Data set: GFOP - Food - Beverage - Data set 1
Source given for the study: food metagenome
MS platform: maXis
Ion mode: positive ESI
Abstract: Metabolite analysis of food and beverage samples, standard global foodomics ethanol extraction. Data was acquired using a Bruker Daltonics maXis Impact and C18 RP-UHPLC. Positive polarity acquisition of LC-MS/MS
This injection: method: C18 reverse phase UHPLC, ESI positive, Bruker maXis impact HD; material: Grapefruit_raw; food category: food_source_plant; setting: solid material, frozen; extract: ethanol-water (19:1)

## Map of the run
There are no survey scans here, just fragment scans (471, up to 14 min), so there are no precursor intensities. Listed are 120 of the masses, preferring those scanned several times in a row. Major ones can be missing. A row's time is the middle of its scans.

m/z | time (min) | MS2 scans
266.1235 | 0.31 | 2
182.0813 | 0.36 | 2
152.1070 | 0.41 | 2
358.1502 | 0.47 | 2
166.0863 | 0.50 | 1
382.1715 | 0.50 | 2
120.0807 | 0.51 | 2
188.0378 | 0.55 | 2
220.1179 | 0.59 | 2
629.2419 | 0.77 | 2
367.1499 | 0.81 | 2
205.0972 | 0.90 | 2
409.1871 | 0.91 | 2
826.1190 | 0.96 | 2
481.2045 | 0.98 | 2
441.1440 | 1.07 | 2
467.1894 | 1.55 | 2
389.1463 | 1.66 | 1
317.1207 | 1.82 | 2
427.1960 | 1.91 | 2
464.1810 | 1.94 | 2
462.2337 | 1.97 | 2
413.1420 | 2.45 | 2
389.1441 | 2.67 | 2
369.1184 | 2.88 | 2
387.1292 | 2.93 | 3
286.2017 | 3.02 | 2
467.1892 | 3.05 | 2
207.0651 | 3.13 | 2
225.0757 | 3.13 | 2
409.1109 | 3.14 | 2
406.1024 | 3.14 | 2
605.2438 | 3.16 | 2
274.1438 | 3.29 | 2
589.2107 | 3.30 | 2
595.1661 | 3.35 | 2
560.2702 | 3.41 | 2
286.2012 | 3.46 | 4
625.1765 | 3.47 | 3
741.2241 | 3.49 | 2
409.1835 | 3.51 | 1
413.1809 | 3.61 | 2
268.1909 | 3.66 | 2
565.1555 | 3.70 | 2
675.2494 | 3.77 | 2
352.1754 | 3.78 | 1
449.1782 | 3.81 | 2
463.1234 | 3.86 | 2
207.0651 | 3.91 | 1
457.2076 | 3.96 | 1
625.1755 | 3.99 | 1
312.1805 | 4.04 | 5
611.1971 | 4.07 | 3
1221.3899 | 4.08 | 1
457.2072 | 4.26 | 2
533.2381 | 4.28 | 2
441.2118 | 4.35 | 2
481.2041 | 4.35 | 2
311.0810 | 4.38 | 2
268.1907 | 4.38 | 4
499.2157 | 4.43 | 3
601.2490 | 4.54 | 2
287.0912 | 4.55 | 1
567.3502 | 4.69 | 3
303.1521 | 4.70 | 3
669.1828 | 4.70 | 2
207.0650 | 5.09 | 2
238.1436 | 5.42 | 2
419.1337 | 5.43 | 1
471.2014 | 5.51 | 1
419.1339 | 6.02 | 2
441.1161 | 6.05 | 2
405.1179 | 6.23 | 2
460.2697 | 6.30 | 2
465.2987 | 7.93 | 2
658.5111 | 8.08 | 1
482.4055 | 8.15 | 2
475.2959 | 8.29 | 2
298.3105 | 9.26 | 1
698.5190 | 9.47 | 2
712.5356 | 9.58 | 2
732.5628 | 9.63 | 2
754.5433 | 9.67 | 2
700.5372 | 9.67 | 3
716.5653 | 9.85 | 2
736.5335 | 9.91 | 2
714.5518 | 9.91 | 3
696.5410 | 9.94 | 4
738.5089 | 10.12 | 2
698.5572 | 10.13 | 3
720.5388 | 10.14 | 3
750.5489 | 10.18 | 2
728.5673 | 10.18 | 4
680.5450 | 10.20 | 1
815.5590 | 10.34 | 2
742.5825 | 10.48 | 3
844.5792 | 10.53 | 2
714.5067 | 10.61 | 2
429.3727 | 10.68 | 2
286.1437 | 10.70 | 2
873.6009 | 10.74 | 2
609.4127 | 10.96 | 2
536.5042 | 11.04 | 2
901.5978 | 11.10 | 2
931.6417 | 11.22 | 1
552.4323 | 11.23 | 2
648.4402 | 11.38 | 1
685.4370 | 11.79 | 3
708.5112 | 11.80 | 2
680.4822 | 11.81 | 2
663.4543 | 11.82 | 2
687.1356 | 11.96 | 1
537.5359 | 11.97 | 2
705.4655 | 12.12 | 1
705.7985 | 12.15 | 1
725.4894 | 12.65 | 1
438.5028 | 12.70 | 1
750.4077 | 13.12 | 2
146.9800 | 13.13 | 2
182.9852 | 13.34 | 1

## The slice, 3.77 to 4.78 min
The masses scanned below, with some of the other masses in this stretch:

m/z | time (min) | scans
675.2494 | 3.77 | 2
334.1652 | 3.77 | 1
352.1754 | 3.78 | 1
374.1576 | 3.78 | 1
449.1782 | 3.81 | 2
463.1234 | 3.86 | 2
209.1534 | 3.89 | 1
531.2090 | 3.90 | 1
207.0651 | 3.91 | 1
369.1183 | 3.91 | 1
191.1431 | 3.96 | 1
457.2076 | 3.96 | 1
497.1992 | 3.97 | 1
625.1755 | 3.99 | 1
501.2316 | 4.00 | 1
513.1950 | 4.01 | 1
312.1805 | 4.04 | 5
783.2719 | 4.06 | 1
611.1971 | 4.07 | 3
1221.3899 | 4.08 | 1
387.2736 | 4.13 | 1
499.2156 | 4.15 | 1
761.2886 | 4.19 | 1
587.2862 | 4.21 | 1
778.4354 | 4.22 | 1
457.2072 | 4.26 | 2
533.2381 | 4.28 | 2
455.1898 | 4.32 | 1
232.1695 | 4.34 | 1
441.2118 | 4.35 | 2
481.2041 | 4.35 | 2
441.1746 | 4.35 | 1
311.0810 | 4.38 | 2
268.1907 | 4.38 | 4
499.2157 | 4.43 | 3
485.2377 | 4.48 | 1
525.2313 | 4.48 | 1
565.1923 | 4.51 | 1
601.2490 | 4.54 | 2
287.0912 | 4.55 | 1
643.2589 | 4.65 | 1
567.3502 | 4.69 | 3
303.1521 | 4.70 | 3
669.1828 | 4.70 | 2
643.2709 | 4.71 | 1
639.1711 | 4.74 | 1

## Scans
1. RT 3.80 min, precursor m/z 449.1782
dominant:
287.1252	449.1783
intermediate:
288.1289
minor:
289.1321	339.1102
Likely formula C21H30O9 ([M+Na]+, ion C21H30NaO9+). (p = 0.93).
Fragment ions:
449.1783: C21H30NaO9+ (precursor)
287.1252: C15H20NaO4+ (C6H10O5 lost)

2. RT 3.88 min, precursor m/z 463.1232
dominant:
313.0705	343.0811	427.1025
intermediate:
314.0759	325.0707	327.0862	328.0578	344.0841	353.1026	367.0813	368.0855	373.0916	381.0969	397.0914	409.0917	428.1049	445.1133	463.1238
C22H22O11, [M+H]+: Scoparin or an isomer (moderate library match). COc1cc(-c2cc(=O)c3c(O)cc(O)c(C4OC(CO)C(O)C(O)C4O)c3o2)ccc1O Alternative with the same formula: Isoscoparin (COc1cc(-c2cc(=O)c3c(O)c(C4OC(CO)C(O)C(O)C4O)c(O)cc3o2)ccc1O). Compound class: Phenylpropanoids and polyketides / Flavonoids.
Fragment ions:
463.1238: C22H23O11+ (precursor)
445.1133: C22H21O10+ (H2O lost)
427.1025: C22H19O9+ (2 H2O lost)
409.0917: C22H17O8+ (3 H2O lost)
397.0914: C21H17O8+
373.0916: C19H17O8+ (C3H6O3 lost)
367.0813: C20H15O7+
353.1026: C20H17O6+ (C2H6O5 lost)
343.0811: C18H15O7+ (C4H8O4 lost)
325.0707: C18H13O6+ (C4H10O5 lost)
313.0705: C17H13O6+ (C5H10O5 lost)

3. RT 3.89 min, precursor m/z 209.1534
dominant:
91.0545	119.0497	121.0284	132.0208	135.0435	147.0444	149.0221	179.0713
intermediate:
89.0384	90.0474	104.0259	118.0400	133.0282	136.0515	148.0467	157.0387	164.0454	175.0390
Ion formula C13H21O2+; adduct and structure open. A better scan would help confirm this. Some main peaks are unassigned, so the spectrum may be mixed.

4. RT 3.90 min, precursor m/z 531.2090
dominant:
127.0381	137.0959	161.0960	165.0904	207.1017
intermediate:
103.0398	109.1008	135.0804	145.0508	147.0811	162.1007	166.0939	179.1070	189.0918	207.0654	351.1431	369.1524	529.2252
By mass alone: 145.0508 C7H5N4+, 137.0959 C9H13O+, 135.0804 C9H11O+, 109.1008 C8H13+.

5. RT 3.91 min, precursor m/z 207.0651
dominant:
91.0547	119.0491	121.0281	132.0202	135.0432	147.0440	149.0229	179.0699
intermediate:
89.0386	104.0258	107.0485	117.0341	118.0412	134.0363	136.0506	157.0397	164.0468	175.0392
Ion formula C11H11O4+; adduct and structure open. (p = 1.00). Class: Cinnamic acids and derivatives.
Fragment ions:
179.0699: C10H11O3+ (CO lost)
175.0392: C10H7O3+ (CH4O lost)
164.0468: C9H8O3+•
149.0229: C8H5O3+ (C3H6O lost)
147.0440: C9H7O2+ (C2H4O2 lost)
135.0432: C8H7O2+ (C3H4O2 lost)
134.0363: C8H6O2+•
121.0281: C7H5O2+ (C4H6O2 lost)
119.0491: C8H7O+ (C3H4O3 lost)
118.0412: C8H6O+•
117.0341: C8H5O+ (C3H6O3 lost)
107.0485: C7H7O+ (C4H4O3 lost)
104.0258: C7H4O+•
91.0547: C7H7+ (C4H4O4 lost)
89.0386: C7H5+ (C4H6O4 lost)

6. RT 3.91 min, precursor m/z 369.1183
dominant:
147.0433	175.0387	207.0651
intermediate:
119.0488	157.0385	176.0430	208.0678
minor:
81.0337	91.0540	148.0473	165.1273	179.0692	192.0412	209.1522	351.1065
Ion formula C17H21O9+; adduct and structure open. (p = 1.00). Class: Cinnamic acids and derivatives.
Fragment ions:
351.1065: C17H19O8+ (H2O lost)
207.0651: C11H11O4+ (C6H10O5 lost)
175.0387: C10H7O3+ (C7H14O6 lost)
147.0433: C9H7O2+
119.0488: C8H7O+
91.0540: C7H7+

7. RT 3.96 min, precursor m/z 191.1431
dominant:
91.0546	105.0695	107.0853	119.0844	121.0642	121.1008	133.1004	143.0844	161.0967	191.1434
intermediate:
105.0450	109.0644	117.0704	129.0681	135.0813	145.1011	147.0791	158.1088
Ion formula C13H19O+; adduct and structure open. (p = 1.00).
Fragment ions:
191.1434: C13H19O+ (precursor)
161.0967: C11H13O+ (C2H6 lost)
158.1088: C12H14+•
145.1011: C11H13+ (C2H6O lost)
135.0813: C9H11O+ (C4H8 lost)
133.1004: C10H13+ (C3H6O lost)
121.1008: C9H13+ (C4H6O lost)
121.0642: C8H9O+ (C5H10 lost)
117.0704: C9H9+ (C4H10O lost)
109.0644: C7H9O+ (C6H10 lost)
107.0853: C8H11+ (C5H8O lost)
105.0695: C8H9+ (C5H10O lost)
91.0546: C7H7+ (C6H12O lost)

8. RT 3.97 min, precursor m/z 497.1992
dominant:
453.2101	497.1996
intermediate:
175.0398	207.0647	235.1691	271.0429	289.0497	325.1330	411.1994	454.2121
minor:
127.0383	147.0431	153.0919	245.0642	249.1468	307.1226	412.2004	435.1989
Ion formula probably C22H34NaO11+. (p = 0.85).
Fragment ions:
497.1996: C22H34NaO11+ (precursor)
453.2101: C21H34NaO9+ (CO2 lost)
435.1989: C21H32NaO8+ (CH2O3 lost)
411.1994: C19H32NaO8+ (C3H2O3 lost)
271.0429: C9H12NaO8+
249.1468: C13H22NaO3+
245.0642: C8H14NaO7+
235.1691: C15H23O2+
207.0647: C11H11O4+
175.0398: C10H7O3+
153.0919: C9H13O2+
147.0431: C9H7O2+
127.0383: C6H7O3+

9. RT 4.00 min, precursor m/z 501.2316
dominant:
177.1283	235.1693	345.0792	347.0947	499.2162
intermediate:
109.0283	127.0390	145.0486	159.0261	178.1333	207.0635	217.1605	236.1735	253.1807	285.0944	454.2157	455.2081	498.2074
Likely formula C24H36O11 ([M+H]+, ion C24H37O11+). A better scan would help confirm this. (p = 0.78).
Fragment ions:
253.1807: C15H25O3+
235.1693: C15H23O2+
177.1283: C12H17O+
145.0486: C6H9O4+
127.0390: C6H7O3+
109.0283: C6H5O2+

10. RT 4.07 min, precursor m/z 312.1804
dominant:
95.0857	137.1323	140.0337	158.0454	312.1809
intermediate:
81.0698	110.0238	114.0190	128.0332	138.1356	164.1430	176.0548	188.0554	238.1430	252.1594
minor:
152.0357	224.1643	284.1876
Ion formula C16H26NO5+; adduct and structure open. (p = 1.00).
Fragment ions:
312.1809: C16H26NO5+ (precursor)
252.1594: C14H22NO3+ (C2H4O2 lost)
238.1430: C13H20NO3+ (C3H6O2 lost)
224.1643: C13H22NO2+ (C3H4O3 lost)
188.0554: C7H10NO5+ (C9H16 lost)
176.0548: C6H10NO5+ (C10H16 lost)
164.1430: C11H18N+ (C5H8O5 lost)
158.0454: C6H8NO4+ (C10H18O lost)
140.0337: C6H6NO3+ (C10H20O2 lost)
137.1323: C10H17+ (C6H9NO5 lost)
114.0190: C4H4NO3+ (C12H22O2 lost)
110.0238: C5H4NO2+
95.0857: C7H11+
81.0698: C6H9+

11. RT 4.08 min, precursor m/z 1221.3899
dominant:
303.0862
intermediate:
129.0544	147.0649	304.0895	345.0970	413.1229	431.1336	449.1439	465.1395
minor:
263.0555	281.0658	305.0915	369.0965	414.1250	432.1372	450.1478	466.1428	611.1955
Ion formula C56H69O30+; adduct and structure open. (p = 1.00). Class: Flavonoids.
Fragment ions:
465.1395: C22H25O11+
449.1439: C22H25O10+
431.1336: C22H23O9+
413.1229: C22H21O8+
369.0965: C20H17O7+
345.0970: C18H17O7+
303.0862: C16H15O6+
281.0658: C13H13O7+
147.0649: C6H11O4+
129.0544: C6H9O3+

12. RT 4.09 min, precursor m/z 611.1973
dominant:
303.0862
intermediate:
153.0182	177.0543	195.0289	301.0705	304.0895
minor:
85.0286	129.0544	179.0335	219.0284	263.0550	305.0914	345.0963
Hesperidin, C28H34O15, [M+H]+, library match (level 2). SMILES COc1ccc(C2CC(=O)c3c(O)cc(OC4OC(COC5OC(C)C(O)C(O)C5O)C(O)C(O)C4O)cc3O2)cc1O The isomer Neohesperidin (COc1ccc(C2CC(=O)c3c(O)cc(OC4OC(CO)C(O)C(O)C4OC4OC(C)C(O)C(O)C4O)cc3O2)cc1O) fits about as well. Belongs to Phenylpropanoids and polyketides / Flavonoids.
Fragment ions:
345.0963: C18H17O7+
303.0862: C16H15O6+
301.0705: C16H13O6+
263.0550: C13H11O6+
219.0284: C11H7O5+
195.0289: C9H7O5+
179.0335: C9H7O4+
177.0543: C10H9O3+
153.0182: C7H5O4+
129.0544: C6H9O3+
85.0286: C4H5O2+

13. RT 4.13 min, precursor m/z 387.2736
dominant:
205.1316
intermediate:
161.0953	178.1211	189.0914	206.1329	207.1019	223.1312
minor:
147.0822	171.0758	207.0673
Ion formula probably C20H36N4NaO2+. (p = 0.78).
Fragment ions:
205.1316: C10H18N2NaO+ (C10H18N2O lost)
189.0914: C12H13O2+
161.0953: C11H13O+

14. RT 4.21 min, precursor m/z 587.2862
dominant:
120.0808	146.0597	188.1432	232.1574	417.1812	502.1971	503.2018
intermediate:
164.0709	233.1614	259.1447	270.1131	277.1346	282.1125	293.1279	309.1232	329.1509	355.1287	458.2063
Likely formula C33H38N4O6 ([M+H]+, ion C33H39N4O6+). (p = 0.86). Class: Carboxylic acids and derivatives.
Fragment ions:
502.1971: C28H28N3O6+ (C5H11N lost)
458.2063: C27H28N3O4+ (C6H11NO2 lost)
417.1812: C25H25N2O4+ (C8H14N2O2 lost)
355.1287: C19H19N2O5+
309.1232: C18H17N2O3+
293.1279: C18H17N2O2+
282.1125: C17H16NO3+
277.1346: C18H17N2O+
270.1131: C16H16NO3+
259.1447: C15H19N2O2+
232.1574: C14H20N2O+•
188.1432: C13H18N+
164.0709: C9H10NO2+
146.0597: C9H8NO+
120.0808: C8H10N+

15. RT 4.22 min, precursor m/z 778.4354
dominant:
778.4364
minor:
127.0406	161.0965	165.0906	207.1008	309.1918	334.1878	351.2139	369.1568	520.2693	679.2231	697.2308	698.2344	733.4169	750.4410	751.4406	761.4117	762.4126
Likely formula C38H55N11O7 ([M+H]+, ion C38H56N11O7+). (p = 0.77). Class: Carboxylic acids and derivatives. A better scan would help confirm this.
Fragment ions:
778.4364: C38H56N11O7+ (precursor)
761.4117: C38H53N10O7+ (NH3 lost)
750.4410: C37H56N11O6+ (CO lost)
733.4169: C37H53N10O6+ (CH3NO lost)
334.1878: C16H24N5O3+
207.1008: C12H15O3+
165.0906: C10H13O2+
161.0965: C11H13O+

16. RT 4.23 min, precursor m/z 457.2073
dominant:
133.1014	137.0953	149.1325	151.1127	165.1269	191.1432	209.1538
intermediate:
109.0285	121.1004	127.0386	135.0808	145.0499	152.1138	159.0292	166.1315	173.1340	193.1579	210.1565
Ion formula C22H33O10+; adduct and structure open. (p = 0.99). Class: Fatty Acyls.
Fragment ions:
209.1538: C13H21O2+
193.1579: C13H21O+
191.1432: C13H19O+
165.1269: C11H17O+
159.0292: C6H7O5+
151.1127: C10H15O+
149.1325: C11H17+
145.0499: C6H9O4+
137.0953: C9H13O+
135.0808: C9H11O+
133.1014: C10H13+
127.0386: C6H7O3+
121.1004: C9H13+
109.0285: C6H5O2+

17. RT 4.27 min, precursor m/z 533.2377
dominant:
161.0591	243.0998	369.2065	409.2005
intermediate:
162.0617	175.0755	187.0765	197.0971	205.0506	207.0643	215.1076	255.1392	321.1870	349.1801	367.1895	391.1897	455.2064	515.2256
[M+H]+ of C28H36O10; a weak lead is Nomilinic acid, CC(=O)OC(CC(=O)O)C1(C)C(C(C)(C)O)CC(=O)C2(C)C1CCC1(C)C(c3ccoc3)OC(=O)C3OC312 or something close to it. (p = 0.51).
Possible structures for C28H36O10 [M+H]+ (probability):
Nomilinic acid, CC(=O)OC(CC(=O)O)C1(C)C(C(C)(C)O)CC(=O)C2(C)C1CCC1(C)C(c3ccoc3)OC(=O)C3OC312, p=45%
CC(=O)OC(C)(C)C1C(=O)CC2(C)C(CCC3(C)C(c4ccoc4)OC(=O)C4OC432)C1(C)C(O)CC(=O)O, p=6%
CC(=O)OC1CC2C(C)(C)OC(=O)CC(O)C2(C)C2C(O)CC3(C)C(c4ccoc4)OC(=O)C4OC43C12C, p=5%
not listed, p=44%
Fragment ions:
455.2064: C26H31O7+ (C2H6O3 lost)
409.2005: C25H29O5+ (C3H8O5 lost)
391.1897: C25H27O4+
369.2065: C23H29O4+ (C5H8O6 lost)
367.1895: C23H27O4+ (C5H10O6 lost)
349.1801: C23H25O3+ (C5H12O7 lost)
215.1076: C14H15O2+
207.0643: C11H11O4+
175.0755: C11H11O2+
161.0591: C10H9O2+

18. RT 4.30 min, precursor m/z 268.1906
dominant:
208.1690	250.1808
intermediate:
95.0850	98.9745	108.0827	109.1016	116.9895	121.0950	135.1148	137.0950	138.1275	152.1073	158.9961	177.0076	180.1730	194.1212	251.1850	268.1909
Ion formula probably C15H26NO3+. Another ion of the same compound would help confirm this. (p = 0.52).
Fragment ions:
268.1909: C15H26NO3+ (precursor)
250.1808: C15H24NO2+ (H2O lost)
208.1690: C13H22NO+ (C2H4O2 lost)
152.1073: C9H14NO+ (C6H12O2 lost)
138.1275: C9H16N+ (C6H10O3 lost)
109.1016: C8H13+ (C7H13NO3 lost)
95.0850: C7H11+ (C8H15NO3 lost)

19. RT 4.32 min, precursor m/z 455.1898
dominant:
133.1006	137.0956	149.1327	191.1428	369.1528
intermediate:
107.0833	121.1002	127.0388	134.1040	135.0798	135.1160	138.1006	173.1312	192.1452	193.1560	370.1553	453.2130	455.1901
By mass alone: 149.1327 C11H17+, 133.1006 C10H13+, 127.0388 C6H7O3+.

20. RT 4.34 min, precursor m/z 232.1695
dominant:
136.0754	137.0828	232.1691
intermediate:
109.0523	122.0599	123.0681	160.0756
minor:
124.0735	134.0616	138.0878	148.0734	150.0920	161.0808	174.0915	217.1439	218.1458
Ion formula C15H22NO+; adduct and structure open. (p = 0.99).
Fragment ions:
232.1691: C15H22NO+ (precursor)
174.0915: C11H12NO+ (C4H10 lost)
160.0756: C10H10NO+ (C5H12 lost)
150.0920: C9H12NO+ (C6H10 lost)
137.0828: C8H11NO+•
136.0754: C8H10NO+ (C7H12 lost)
123.0681: C7H9NO+•
122.0599: C7H8NO+ (C8H14 lost)
109.0523: C6H7NO+•

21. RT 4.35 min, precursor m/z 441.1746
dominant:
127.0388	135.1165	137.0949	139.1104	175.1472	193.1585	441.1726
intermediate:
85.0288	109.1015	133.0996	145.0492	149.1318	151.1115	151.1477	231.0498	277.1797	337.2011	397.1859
Likely formula C19H30O10 ([M+Na]+, ion C19H30NaO10+). A better scan would help confirm this. (p = 0.74).
Possible structures for C19H30O10 [M+Na]+ (probability):
CC(C)C1=CC(OC2OC(COC(=O)CC(=O)O)C(O)C(O)C2O)C(C)(O)CC1, p=12%
C=CC(C)(O)CCC=C(C)COC1OC(COC(=O)CC(=O)O)C(O)C(O)C1O (in silico), p=4%
not listed, p=84%
Fragment ions:
441.1726: C19H30NaO10+ (precursor)
277.1797: C17H25O3+ (C2H5NaO7 lost)
231.0498: C9H11O7+
193.1585: C13H21O+
175.1472: C13H19+
151.1477: C11H19+
151.1115: C10H15O+
149.1318: C11H17+
145.0492: C6H9O4+
135.1165: C10H15+
127.0388: C6H7O3+
109.1015: C8H13+
85.0288: C4H5O2+

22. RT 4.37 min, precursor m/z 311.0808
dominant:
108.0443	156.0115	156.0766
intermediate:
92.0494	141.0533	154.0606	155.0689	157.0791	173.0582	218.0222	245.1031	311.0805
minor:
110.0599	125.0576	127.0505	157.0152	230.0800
[M+H]+ of C12H14N4O4S, probably Sulfadimethoxine, COc1cc(NS(=O)(=O)c2ccc(N)cc2)nc(OC)n1. (p = 0.79). Class: Benzene and substituted derivatives.
Possible structures for C12H14N4O4S [M+H]+ (probability):
Sulfadimethoxine, COc1cc(NS(=O)(=O)c2ccc(N)cc2)nc(OC)n1, p=79%
sulphamoprine, COc1cc(OC)nc(NS(=O)(=O)c2ccc(N)cc2)n1, p=9%
Sulfadoxine, COc1ncnc(NS(=O)(=O)c2ccc(N)cc2)c1OC, p=5%
not listed, p=7%
Fragment ions:
311.0805: C12H15N4O4S+ (precursor)
245.1031: C12H13N4O2+ (H2O2S lost)
218.0222: C6H8N3O4S+ (piece *S(=O)(=O)Nc1cc(OC)nc(OC)n1)
156.0766: C6H10N3O2+ (piece *Nc1cc(OC)nc(OC)n1)
156.0115: C6H6NO2S+ (piece *S(=O)(=O)c1ccc(N)cc1)
154.0606: C6H8N3O2+ (piece *Nc1cc(OC)nc(OC)n1)
108.0443: C6H6NO+
92.0494: C6H6N+ (piece *c1ccc(N)cc1)

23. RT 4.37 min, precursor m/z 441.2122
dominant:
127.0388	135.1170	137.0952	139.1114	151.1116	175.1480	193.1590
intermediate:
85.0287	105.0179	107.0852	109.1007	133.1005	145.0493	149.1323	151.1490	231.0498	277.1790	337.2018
Likely formula C22H32O9 ([M+H]+, ion C22H33O9+). (p = 0.80).
Fragment ions:
337.2018: C19H29O5+ (C3H4O4 lost)
277.1790: C17H25O3+ (C5H8O6 lost)
231.0498: C9H11O7+
193.1590: C13H21O+
175.1480: C13H19+
151.1490: C11H19+
151.1116: C10H15O+
149.1323: C11H17+
145.0493: C6H9O4+
139.1114: C9H15O+
137.0952: C9H13O+
135.1170: C10H15+
133.1005: C10H13+
127.0388: C6H7O3+
109.1007: C8H13+
107.0852: C8H11+
105.0179: C3H5O4+
85.0287: C4H5O2+

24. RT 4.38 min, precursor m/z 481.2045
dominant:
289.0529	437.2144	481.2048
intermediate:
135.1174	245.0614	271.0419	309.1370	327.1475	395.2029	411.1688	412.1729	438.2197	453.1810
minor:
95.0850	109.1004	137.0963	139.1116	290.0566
Likely formula C22H34O10 ([M+Na]+, ion C22H34NaO10+). (p = 0.96).
Fragment ions:
481.2048: C22H34NaO10+ (precursor)
437.2144: C21H34NaO8+ (CO2 lost)
395.2029: C19H32NaO7+ (C3H2O3 lost)
289.0529: C9H14NaO9+ (C13H20O lost)
271.0419: C9H12NaO8+
139.1116: C9H15O+
137.0963: C9H13O+
135.1174: C10H15+
109.1004: C8H13+
95.0850: C7H11+

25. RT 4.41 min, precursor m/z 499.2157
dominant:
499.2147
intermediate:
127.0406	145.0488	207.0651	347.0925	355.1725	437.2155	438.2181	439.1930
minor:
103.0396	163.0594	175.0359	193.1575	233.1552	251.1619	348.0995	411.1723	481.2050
Ion formula probably C22H36NaO11+. (p = 0.56).
Possible structures for C22H36O11 [M+Na]+ (probability):
CC(O)(CC(=O)O)CC(=O)OCC1OC(OC2CC3C(O)CC2(C)C3(C)C)C(O)C(O)C1O, p=21%
not listed, p=79%
Fragment ions:
499.2147: C22H36NaO11+ (precursor)
481.2050: C22H34NaO10+ (H2O lost)
439.1930: C20H32NaO9+ (C2H4O2 lost)
437.2155: C21H34NaO8+ (CH2O3 lost)
355.1725: C16H28NaO7+ (C6H8O4 lost)
251.1619: C13H24NaO3+
207.0651: C11H11O4+
175.0359: C8H8NaO3+
163.0594: C6H11O5+
145.0488: C6H9O4+
103.0396: C4H7O3+

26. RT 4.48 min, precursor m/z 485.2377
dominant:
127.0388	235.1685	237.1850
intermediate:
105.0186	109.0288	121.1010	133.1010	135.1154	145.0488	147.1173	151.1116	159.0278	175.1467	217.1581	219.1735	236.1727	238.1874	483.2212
Likely formula C24H36O10 ([M+H]+, ion C24H37O10+). (p = 0.93). Class: Prenol lipids.
Fragment ions:
237.1850: C15H25O2+
235.1685: C15H23O2+
219.1735: C15H23O+
217.1581: C15H21O+
151.1116: C10H15O+
147.1173: C11H15+
145.0488: C6H9O4+
133.1010: C10H13+
127.0388: C6H7O3+
121.1010: C9H13+
109.0288: C6H5O2+
105.0186: C3H5O4+

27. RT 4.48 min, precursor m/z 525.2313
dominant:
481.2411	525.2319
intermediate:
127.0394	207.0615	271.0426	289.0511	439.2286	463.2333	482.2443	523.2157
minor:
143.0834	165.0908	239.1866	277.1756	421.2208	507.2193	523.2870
Likely formula C24H38O11 ([M+Na]+, ion C24H38NaO11+).

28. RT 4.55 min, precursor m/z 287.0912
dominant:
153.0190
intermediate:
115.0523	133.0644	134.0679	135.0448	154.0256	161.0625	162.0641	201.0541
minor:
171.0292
Ion formula C16H15O5+; adduct and structure open. (p = 1.00). Class: Flavonoids.
Fragment ions:
201.0541: C12H9O3+ (C4H6O2 lost)
153.0190: C7H5O4+ (C9H10O lost)
135.0448: C8H7O2+ (C8H8O3 lost)
133.0644: C9H9O+ (C7H6O4 lost)

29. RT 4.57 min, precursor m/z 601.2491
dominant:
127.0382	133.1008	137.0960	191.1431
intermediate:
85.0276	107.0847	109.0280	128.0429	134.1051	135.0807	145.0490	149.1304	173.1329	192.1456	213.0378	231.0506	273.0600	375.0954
Likely formula C28H40O14 ([M+H]+, ion C28H41O14+). (p = 0.95).
Possible structures for C28H40O14 [M+H]+ (probability):
CC1=CC(=O)CC(C)(C)C1C=CC(C)OC1OC(COC(=O)CC(=O)O)C(O)C(OC(=O)CC(C)(O)CC(=O)O)C1O (in silico), p=19%
not listed, p=81%
Fragment ions:
273.0600: C11H13O8+
231.0506: C9H11O7+
191.1431: C13H19O+
173.1329: C13H17+
145.0490: C6H9O4+
137.0960: C9H13O+
135.0807: C9H11O+
133.1008: C10H13+
127.0382: C6H7O3+
109.0280: C6H5O2+
107.0847: C8H11+
85.0276: C4H5O2+

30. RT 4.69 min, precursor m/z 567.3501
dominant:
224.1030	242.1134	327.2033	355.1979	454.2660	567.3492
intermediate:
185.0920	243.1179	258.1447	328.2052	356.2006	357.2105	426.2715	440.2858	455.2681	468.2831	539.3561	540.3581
Likely formula C27H46N6O7 ([M+H]+, ion C27H47N6O7+). (p = 1.00). Class: Carboxylic acids and derivatives.
Possible structures for C27H46N6O7 [M+H]+ (probability):
Cyclo(glycylleucylvalylleucylprolylseryl), CC(C)CC1N=C(O)C(C(C)C)N=C(O)C(CC(C)C)N=C(O)CN=C(O)C(CO)N=C(O)C2CCCN2C1=O, p=9%
CCC(C)C1NC(=O)CNC(=O)C(CO)NC(=O)C2CCCN2C(=O)C(C(C)CC)NC(=O)C(C(C)C)NC1=O (in silico), p=6%
not listed, p=85%
Fragment ions:
567.3492: C27H47N6O7+ (precursor)
539.3561: C26H47N6O6+ (CO lost)
454.2660: C21H36N5O6+ (C6H11NO lost)
440.2858: C21H38N5O5+ (C6H9NO2 lost)
426.2715: C20H36N5O5+ (C7H11NO2 lost)
357.2105: C11H29N6O7+
355.1979: C16H27N4O5+
327.2033: C15H27N4O4+
258.1447: C11H20N3O4+
242.1134: C10H16N3O4+
224.1030: C10H14N3O3+
185.0920: C8H13N2O3+

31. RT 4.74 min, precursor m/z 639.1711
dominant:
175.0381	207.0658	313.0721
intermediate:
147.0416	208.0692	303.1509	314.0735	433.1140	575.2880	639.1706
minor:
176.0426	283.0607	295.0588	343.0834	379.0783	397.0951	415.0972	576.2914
[M+H]+ of C32H30O14; a weak lead is COc1cc(C=CC(=O)OC2C(c3c(O)cc4oc(-c5ccc(O)cc5)cc(=O)c4c3O)OC(CO)C(O)C2O)cc(OC)c1O or something close to it. (p = 0.52). Class: Flavonoids.
Possible structures for C32H30O14 [M+H]+ (probability):
COc1cc(C=CC(=O)OC2C(c3c(O)cc4oc(-c5ccc(O)cc5)cc(=O)c4c3O)OC(CO)C(O)C2O)cc(OC)c1O, p=35%
COc1cc(C=CC(=O)Oc2cc3oc(-c4ccc(O)cc4)cc(=O)c3c(O)c2C2OC(CO)C(O)C(O)C2O)cc(OC)c1O, p=4%
COc1cc(C=CC(=O)OCC2OC(c3c(O)cc4oc(-c5ccc(O)cc5)cc(=O)c4c3O)C(O)C(O)C2O)cc(OC)c1O (in silico), p=3%
not listed, p=58%
Fragment ions:
639.1706: C32H31O14+ (precursor)
433.1140: C21H21O10+
207.0658: C11H11O4+
175.0381: C10H7O3+

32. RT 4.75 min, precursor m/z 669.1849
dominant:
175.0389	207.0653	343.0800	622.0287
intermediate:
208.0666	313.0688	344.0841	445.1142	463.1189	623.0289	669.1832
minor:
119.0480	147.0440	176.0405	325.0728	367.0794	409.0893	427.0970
Likely formula C33H32O15 ([M+H]+, ion C33H33O15+). (p = 0.79).
Possible structures for C33H32O15 [M+H]+ (probability):
COc1cc(C=CC(=O)OC2C(c3c(O)c(OC)c(O)c4c(=O)cc(-c5ccc(O)cc5)oc34)OC(CO)C(O)C2O)cc(OC)c1O (in silico), p=4%
COc1cc(C=CC(=O)OCC2OC(c3c(O)c(OC)c(O)c4c(=O)cc(-c5ccc(O)cc5)oc34)C(O)C(O)C2O)cc(OC)c1O (in silico), p=4%
COc1cc(-c2cc(=O)c3c(O)cc(O)c(C4OC(CO)C(O)C(O)C4OC(=O)C=Cc4cc(OC)c(O)c(OC)c4)c3o2)ccc1O (in silico), p=3%
not listed, p=89%
Fragment ions:
669.1832: C33H33O15+ (precursor)
445.1142: C22H21O10+
343.0800: C18H15O7+
207.0653: C11H11O4+
175.0389: C10H7O3+
147.0440: C9H7O2+

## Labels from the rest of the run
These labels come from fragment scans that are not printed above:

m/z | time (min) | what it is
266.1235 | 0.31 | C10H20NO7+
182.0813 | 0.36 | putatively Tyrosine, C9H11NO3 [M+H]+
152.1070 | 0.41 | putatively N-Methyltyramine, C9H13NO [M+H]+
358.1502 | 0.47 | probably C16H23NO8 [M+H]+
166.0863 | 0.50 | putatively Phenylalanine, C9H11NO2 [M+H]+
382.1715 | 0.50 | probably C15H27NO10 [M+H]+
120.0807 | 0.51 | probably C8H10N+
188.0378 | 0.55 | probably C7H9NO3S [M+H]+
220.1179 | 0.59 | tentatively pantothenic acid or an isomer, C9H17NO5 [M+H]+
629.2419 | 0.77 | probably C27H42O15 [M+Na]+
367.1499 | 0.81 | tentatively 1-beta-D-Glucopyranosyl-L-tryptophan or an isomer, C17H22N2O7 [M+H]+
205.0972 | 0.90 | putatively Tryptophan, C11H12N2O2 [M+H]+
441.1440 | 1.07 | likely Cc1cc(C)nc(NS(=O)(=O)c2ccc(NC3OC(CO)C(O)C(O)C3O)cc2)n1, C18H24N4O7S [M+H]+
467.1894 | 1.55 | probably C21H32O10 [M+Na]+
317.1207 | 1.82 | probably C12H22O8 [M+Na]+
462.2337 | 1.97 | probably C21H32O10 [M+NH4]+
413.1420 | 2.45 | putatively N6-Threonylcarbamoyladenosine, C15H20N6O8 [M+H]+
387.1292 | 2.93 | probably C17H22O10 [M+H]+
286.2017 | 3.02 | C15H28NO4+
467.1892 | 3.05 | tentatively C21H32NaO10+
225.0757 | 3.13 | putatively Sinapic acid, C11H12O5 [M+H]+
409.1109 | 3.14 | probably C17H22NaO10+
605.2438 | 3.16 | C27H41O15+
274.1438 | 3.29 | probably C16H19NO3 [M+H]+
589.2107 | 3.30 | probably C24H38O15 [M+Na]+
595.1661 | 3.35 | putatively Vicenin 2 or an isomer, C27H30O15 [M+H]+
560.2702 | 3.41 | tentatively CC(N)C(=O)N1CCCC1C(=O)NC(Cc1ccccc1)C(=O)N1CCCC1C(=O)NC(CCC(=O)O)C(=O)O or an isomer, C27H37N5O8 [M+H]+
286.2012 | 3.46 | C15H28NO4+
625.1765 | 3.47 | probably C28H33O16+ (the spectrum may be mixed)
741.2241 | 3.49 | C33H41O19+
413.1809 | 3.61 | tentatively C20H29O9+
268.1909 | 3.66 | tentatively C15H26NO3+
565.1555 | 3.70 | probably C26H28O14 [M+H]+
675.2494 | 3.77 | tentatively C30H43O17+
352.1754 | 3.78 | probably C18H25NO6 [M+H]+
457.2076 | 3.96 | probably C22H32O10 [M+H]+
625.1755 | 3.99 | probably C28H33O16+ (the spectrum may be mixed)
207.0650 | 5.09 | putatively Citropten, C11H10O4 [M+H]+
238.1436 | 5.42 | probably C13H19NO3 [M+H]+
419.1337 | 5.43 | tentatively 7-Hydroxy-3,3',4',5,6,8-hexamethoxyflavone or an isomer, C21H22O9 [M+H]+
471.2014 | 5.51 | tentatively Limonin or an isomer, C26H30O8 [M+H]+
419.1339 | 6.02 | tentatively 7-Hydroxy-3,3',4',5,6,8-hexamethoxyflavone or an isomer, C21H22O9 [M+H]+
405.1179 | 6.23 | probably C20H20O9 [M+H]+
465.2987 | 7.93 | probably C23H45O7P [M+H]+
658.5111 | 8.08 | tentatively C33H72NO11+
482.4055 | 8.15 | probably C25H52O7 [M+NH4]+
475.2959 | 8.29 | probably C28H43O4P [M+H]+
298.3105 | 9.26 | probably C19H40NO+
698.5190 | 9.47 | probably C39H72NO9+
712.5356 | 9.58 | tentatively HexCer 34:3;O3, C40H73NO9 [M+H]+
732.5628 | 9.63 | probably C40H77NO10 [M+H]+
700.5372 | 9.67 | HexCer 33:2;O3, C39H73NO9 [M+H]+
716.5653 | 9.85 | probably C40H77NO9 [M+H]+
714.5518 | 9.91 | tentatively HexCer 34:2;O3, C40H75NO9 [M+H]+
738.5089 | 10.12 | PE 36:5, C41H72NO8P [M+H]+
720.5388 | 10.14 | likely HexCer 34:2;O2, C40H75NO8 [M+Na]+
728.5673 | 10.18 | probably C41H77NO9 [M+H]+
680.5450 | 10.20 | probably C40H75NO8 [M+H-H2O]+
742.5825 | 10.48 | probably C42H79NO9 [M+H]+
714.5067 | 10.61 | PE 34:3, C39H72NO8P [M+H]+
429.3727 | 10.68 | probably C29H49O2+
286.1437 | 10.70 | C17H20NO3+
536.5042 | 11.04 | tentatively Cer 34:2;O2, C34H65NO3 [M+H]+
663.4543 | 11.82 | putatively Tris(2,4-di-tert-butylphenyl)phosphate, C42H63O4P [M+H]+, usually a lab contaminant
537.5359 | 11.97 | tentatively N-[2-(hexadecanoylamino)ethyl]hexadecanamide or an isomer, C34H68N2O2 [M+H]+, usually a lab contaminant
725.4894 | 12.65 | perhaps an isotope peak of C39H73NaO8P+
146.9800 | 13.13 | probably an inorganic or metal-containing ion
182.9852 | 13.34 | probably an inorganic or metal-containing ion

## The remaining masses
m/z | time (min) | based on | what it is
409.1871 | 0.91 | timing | probably [2M+H]+ of the molecule that gives 205.0972 (putatively Tryptophan)
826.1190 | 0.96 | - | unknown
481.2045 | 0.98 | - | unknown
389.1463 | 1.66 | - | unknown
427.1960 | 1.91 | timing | probably [M+H-H2O]+ of the molecule that gives 462.2337 (C21H32O10)
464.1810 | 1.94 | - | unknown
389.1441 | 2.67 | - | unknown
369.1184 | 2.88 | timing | probably [M+H-H2O]+ of the molecule that gives 387.1292 (C17H22O10)
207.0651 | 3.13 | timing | probably [M+H-H2O]+ of the molecule that gives 225.0757 (putatively Sinapic acid)
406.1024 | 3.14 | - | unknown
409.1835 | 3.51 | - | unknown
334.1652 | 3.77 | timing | probably [M+H-H2O]+ of the molecule that gives 352.1754 (C18H25NO6)
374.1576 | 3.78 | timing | probably [M+Na]+ of the molecule that gives 352.1754 (C18H25NO6)
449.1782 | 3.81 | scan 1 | probably C21H30O9 [M+Na]+
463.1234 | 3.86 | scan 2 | tentatively Scoparin or an isomer, C22H22O11 [M+H]+
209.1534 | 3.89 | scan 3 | probably C13H21O2+ (the spectrum may be mixed)
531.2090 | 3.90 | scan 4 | unknown
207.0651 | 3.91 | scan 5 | C11H11O4+
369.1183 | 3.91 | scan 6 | C17H21O9+
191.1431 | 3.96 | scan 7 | C13H19O+
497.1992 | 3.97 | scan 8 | tentatively C22H34NaO11+
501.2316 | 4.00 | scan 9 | probably C24H36O11 [M+H]+
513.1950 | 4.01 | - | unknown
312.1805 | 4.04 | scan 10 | C16H26NO5+
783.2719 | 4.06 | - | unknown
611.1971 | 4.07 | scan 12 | putatively Hesperidin or an isomer, C28H34O15 [M+H]+
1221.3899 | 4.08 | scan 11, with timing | probably [2M+H]+ of the molecule that gives 611.1971 (putatively Hesperidin or an isomer)
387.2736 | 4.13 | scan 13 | tentatively C20H36N4NaO2+
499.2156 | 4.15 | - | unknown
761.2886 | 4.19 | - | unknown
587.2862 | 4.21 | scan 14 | probably C33H38N4O6 [M+H]+
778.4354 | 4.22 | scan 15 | probably C38H55N11O7 [M+H]+
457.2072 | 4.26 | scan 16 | C22H33O10+
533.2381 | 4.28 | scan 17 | tentatively Nomilinic acid or an isomer, C28H36O10 [M+H]+
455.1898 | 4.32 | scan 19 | unknown
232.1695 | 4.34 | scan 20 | C15H22NO+
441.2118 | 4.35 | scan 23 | probably C22H32O9 [M+H]+
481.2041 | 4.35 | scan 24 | probably C22H34O10 [M+Na]+
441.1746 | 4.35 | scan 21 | probably C19H30O10 [M+Na]+
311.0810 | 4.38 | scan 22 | likely Sulfadimethoxine, C12H14N4O4S [M+H]+, often an added standard
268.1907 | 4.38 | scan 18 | tentatively C15H26NO3+
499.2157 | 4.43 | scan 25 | tentatively C22H36NaO11+
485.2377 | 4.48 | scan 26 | probably C24H36O10 [M+H]+
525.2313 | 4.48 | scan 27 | probably C24H38O11 [M+Na]+
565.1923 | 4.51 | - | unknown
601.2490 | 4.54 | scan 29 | probably C28H40O14 [M+H]+
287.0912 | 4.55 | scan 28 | C16H15O5+
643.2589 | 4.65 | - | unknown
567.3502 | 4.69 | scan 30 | probably C27H46N6O7 [M+H]+
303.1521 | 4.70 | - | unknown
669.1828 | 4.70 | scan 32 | probably C33H32O15 [M+H]+
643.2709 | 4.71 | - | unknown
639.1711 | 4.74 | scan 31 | tentatively COc1cc(C=CC(=O)OC2C(c3c(O)cc4oc(-c5ccc(O)cc5)cc(=O)c4c3O)OC(CO)C(O)C2O)cc(OC)c1O or an isomer, C32H30O14 [M+H]+
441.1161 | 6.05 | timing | probably [M+Na]+ of the molecule that gives 419.1339 (tentatively 7-Hydroxy-3,3',4',5,6,8-hexamethoxyflavone or an isomer)
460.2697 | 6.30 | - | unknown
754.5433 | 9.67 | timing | probably [M+Na]+ of the molecule that gives 732.5628 (C40H77NO10)
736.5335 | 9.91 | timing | probably [M+Na]+ of the molecule that gives 714.5518 (tentatively HexCer 34:2;O3)
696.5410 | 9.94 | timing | probably [M+H-H2O]+ of the molecule that gives 714.5518 (tentatively HexCer 34:2;O3)
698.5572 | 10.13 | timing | probably [M+H]+ of the molecule that gives 720.5388 (likely HexCer 34:2;O2)
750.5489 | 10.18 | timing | probably [M+Na]+ of the molecule that gives 728.5673 (C41H77NO9)
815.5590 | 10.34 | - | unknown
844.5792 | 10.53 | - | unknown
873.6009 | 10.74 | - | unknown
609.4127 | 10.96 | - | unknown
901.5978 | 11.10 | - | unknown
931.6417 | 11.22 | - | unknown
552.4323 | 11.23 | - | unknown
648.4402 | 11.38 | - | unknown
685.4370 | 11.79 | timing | probably [M+Na]+ of the molecule that gives 663.4543 (putatively Tris(2,4-di-tert-butylphenyl)phosphate), usually a lab contaminant
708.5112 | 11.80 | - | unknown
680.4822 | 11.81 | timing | probably [M+NH4]+ of the molecule that gives 663.4543 (putatively Tris(2,4-di-tert-butylphenyl)phosphate), usually a lab contaminant
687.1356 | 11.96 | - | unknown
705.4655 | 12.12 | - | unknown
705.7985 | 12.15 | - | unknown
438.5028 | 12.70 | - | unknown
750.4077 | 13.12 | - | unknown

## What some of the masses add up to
- At 0.90 min, 2 masses probably come from one molecule, putatively Tryptophan (C11H12N2O2): 205.0972 [M+H]+ and 409.1871 [2M+H]+.
- At 1.97 min, 2 masses probably come from one molecule, C21H32O10: 462.2337 [M+NH4]+ and 427.1960 [M+H-H2O]+.
- At 2.93 min, 2 masses probably come from one molecule, C17H22O10: 387.1292 [M+H]+ and 369.1184 [M+H-H2O]+.
- At 3.13 min, 2 masses probably come from one molecule, putatively Sinapic acid (C11H12O5): 225.0757 [M+H]+ and 207.0651 [M+H-H2O]+.
- At 3.78 min, 3 masses probably come from one molecule, C18H25NO6: 352.1754 [M+H]+, 374.1576 [M+Na]+ and 334.1652 [M+H-H2O]+.
- At 4.07 min, 2 masses probably come from one molecule, putatively Hesperidin or an isomer (C28H34O15): 611.1971 [M+H]+ and 1221.3899 [2M+H]+.
- At 6.02 min, 2 masses probably come from one molecule, tentatively 7-Hydroxy-3,3',4',5,6,8-hexamethoxyflavone or an isomer (C21H22O9): 419.1339 [M+H]+ and 441.1161 [M+Na]+.
- At 9.63 min, 2 masses probably come from one molecule, C40H77NO10: 732.5628 [M+H]+ and 754.5433 [M+Na]+.
- At 9.91 min, 3 masses probably come from one molecule, tentatively HexCer 34:2;O3 (C40H75NO9): 714.5518 [M+H]+, 736.5335 [M+Na]+ and 696.5410 [M+H-H2O]+.
- At 10.14 min, 2 masses probably come from one molecule, likely HexCer 34:2;O2 (C40H75NO8): 720.5388 [M+Na]+ and 698.5572 [M+H]+.
- At 10.18 min, 2 masses probably come from one molecule, C41H77NO9: 728.5673 [M+H]+ and 750.5489 [M+Na]+.
- At 11.82 min, 3 masses probably come from one molecule, putatively Tris(2,4-di-tert-butylphenyl)phosphate (C42H63O4P), usually a lab contaminant: 663.4543 [M+H]+, 685.4370 [M+Na]+ and 680.4822 [M+NH4]+.